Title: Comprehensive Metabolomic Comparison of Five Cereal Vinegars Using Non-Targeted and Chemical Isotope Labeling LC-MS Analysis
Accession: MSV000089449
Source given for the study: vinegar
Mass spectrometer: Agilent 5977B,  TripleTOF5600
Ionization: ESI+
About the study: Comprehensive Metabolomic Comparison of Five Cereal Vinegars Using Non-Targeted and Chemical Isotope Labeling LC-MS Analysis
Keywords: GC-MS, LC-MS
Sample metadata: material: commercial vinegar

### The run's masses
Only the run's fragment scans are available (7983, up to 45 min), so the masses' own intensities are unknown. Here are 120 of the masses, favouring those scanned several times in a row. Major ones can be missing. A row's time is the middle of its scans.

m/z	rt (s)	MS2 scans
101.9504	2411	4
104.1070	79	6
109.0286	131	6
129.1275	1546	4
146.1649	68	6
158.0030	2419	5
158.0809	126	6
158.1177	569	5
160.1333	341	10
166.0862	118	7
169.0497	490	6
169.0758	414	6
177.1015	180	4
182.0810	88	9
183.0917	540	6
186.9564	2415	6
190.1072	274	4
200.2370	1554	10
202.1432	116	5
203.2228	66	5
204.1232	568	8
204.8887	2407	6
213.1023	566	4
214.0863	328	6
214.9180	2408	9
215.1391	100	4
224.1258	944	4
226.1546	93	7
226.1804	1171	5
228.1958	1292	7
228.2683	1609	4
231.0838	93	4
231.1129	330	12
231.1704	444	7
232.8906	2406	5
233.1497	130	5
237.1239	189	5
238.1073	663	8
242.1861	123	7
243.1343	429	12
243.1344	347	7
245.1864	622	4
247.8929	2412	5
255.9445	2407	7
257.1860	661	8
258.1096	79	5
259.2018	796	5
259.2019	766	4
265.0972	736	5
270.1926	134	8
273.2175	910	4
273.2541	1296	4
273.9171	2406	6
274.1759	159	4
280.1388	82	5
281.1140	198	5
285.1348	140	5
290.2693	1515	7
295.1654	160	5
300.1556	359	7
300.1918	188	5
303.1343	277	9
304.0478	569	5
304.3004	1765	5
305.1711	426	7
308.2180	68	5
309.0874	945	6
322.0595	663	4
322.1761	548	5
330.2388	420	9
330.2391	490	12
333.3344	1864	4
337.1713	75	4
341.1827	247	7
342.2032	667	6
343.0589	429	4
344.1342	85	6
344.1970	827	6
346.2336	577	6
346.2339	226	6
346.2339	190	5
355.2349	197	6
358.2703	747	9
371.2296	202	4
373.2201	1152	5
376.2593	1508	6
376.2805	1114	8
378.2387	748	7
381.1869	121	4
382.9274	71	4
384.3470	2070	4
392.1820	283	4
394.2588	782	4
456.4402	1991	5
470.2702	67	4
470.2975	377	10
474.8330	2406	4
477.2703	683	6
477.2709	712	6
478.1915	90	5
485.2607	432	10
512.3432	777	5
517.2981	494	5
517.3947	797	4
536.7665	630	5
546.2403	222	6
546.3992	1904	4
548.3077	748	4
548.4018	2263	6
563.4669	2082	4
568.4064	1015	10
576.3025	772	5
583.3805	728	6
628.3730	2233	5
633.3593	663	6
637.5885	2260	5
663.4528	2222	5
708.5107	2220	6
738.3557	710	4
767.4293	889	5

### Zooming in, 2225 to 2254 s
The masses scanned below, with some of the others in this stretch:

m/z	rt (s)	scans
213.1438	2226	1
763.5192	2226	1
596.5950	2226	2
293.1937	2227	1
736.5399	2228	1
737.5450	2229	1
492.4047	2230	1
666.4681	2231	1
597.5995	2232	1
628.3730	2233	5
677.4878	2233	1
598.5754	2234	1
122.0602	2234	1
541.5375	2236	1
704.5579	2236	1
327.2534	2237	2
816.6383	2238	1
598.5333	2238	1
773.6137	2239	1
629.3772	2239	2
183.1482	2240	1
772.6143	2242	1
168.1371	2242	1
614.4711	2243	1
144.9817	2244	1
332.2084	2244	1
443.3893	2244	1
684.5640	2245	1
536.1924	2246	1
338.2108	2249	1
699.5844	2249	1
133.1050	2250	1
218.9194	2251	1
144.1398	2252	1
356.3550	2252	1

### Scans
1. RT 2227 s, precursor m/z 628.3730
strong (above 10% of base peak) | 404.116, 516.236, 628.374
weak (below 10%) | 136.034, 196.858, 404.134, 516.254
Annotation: Tentative composition C38H50N3O5+. This scan alone may not settle the call.

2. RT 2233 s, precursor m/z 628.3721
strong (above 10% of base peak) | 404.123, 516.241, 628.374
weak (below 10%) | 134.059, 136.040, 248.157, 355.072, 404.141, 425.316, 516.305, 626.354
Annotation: Tentative composition C38H50N3O5+. This scan alone may not settle the call.
Fragment ions: 628.374: precursor; 516.305: C35H38N3O+; 425.316: C27H41N2O2+; 404.123: C22H18N3O5+; 248.157: C19H20+•; 136.040: C7H6NO2+

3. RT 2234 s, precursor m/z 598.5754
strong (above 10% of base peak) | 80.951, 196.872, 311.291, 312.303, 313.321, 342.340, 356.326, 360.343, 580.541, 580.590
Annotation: Tentative composition C37H76NO4+.

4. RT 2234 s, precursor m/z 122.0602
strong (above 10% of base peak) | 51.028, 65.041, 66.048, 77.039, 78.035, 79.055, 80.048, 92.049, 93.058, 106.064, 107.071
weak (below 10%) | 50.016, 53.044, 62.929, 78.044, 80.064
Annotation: Losses from the precursor: CH2O to 92.049, HNCO to 79.055, CH3NO to 77.039. Small ions: 79.055 C6H7+, 78.035 C5H4N+, 77.039 C6H5+.

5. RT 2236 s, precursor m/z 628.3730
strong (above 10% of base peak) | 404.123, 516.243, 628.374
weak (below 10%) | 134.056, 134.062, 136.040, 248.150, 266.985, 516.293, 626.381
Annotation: Tentatively Bemotrizinol, CCCCC(CC)COc1ccc(-c2nc(-c3ccc(OC)cc3)nc(-c3ccc(OCC(CC)CCCC)cc3O)n2)c(O)c1 (C38H49N3O5, [M+H]+).
Chance of each structure for C38H49N3O5 [M+H]+: Bemotrizinol, CCCCC(CC)COc1ccc(-c2nc(-c3ccc(OC)cc3)nc(-c3ccc(OCC(CC)CCCC)cc3O)n2)c(O)c1: 0.69; CCCCC(CC)COc1cc(O)cc(-c2nc(-c3ccc(OC)cc3)nc(-c3ccc(OCC(CC)CCCC)cc3O)n2)c1: 0.04; CCC(C)CC(CC)Oc1ccc(-c2nc(-c3ccc(OC)cc3)nc(-c3ccc(OC(CC)CC(C)CC)cc3O)n2)c(O)c1: 0.03; something else: 0.24
Fragment ions: 628.374: precursor; 516.293: C36H38NO2+; 404.123: C22H18N3O5+; 248.150: C11H22NO5+; 136.040: C7H6NO2+

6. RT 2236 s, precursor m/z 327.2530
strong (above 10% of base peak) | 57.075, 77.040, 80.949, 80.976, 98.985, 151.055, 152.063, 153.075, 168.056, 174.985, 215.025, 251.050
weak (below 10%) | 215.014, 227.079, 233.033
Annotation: Tentative composition C19H35O4+. The call may need more than this one scan.

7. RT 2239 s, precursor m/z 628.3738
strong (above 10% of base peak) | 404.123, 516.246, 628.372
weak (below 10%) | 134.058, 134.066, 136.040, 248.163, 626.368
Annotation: Bemotrizinol, C38H49N3O5, [M+H]+, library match (level 2). SMILES CCCCC(CC)COc1ccc(-c2nc(-c3ccc(OC)cc3)nc(-c3ccc(OCC(CC)CCCC)cc3O)n2)c(O)c1.
Fragment ions: 404.123: C22H18N3O5+; 136.040: C7H6NO2+

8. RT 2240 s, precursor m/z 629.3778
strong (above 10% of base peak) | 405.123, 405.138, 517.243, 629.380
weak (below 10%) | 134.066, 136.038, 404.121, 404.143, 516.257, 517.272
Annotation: The ion is C38H50N3O5+. What was isolated is the M+1 isotope of that ion.

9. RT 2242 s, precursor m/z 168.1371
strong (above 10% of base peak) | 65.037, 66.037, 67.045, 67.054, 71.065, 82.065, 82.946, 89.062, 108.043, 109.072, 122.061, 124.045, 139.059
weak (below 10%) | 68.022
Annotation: Small ions: 82.065 C5H8N+.

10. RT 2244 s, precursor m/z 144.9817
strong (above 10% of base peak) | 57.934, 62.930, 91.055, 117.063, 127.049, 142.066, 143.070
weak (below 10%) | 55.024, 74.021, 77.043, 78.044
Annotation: Unassigned.

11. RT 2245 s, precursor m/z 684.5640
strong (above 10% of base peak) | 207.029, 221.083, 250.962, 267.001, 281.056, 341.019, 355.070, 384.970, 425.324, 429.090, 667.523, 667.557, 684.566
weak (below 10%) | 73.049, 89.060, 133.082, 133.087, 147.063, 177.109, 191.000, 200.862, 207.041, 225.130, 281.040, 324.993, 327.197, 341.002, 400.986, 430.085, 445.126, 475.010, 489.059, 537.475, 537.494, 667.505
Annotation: Likely siloxane background ion. This scan alone may not settle the call.

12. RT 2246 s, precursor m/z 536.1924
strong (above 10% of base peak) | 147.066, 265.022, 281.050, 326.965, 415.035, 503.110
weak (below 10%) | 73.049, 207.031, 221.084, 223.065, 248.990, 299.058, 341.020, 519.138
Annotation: Likely siloxane background ion.

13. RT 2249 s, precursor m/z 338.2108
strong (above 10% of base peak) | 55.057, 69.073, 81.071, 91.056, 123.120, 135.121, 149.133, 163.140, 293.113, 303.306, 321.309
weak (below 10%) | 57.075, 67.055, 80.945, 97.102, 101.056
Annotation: Small ions: 149.133 C11H17+, 97.102 C7H13+, 81.071 C6H9+.

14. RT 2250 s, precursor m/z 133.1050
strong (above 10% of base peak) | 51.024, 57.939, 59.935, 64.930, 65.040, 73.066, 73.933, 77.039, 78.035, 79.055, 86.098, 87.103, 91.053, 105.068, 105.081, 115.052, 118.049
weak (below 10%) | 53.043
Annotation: Unassigned.

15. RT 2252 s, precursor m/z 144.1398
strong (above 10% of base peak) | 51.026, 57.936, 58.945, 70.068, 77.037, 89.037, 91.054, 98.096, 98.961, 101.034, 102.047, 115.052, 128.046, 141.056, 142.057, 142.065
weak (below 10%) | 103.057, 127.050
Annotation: Not annotated.

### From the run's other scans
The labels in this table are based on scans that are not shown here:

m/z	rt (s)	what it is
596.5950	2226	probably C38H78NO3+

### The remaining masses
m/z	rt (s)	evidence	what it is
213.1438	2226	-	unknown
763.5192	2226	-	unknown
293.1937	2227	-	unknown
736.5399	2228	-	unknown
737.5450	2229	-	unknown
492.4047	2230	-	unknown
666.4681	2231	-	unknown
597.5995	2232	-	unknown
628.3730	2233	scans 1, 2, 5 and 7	putatively Bemotrizinol, C38H49N3O5 [M+H]+, usually a lab contaminant
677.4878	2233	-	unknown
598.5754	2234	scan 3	tentatively C37H76NO4+
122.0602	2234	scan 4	unknown
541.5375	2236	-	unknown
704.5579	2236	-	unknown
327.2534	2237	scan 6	tentatively C19H35O4+
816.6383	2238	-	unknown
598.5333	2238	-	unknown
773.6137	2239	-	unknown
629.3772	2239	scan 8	perhaps an isotope peak of C38H50N3O5+
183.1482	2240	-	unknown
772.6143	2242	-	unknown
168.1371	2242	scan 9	unknown
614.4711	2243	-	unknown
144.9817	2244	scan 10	unknown
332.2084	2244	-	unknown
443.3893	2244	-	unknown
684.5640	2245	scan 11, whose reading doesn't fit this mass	unknown
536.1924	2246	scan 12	probably a siloxane background ion
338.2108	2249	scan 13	unknown
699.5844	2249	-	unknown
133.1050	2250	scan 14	unknown
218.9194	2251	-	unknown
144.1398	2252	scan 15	unknown
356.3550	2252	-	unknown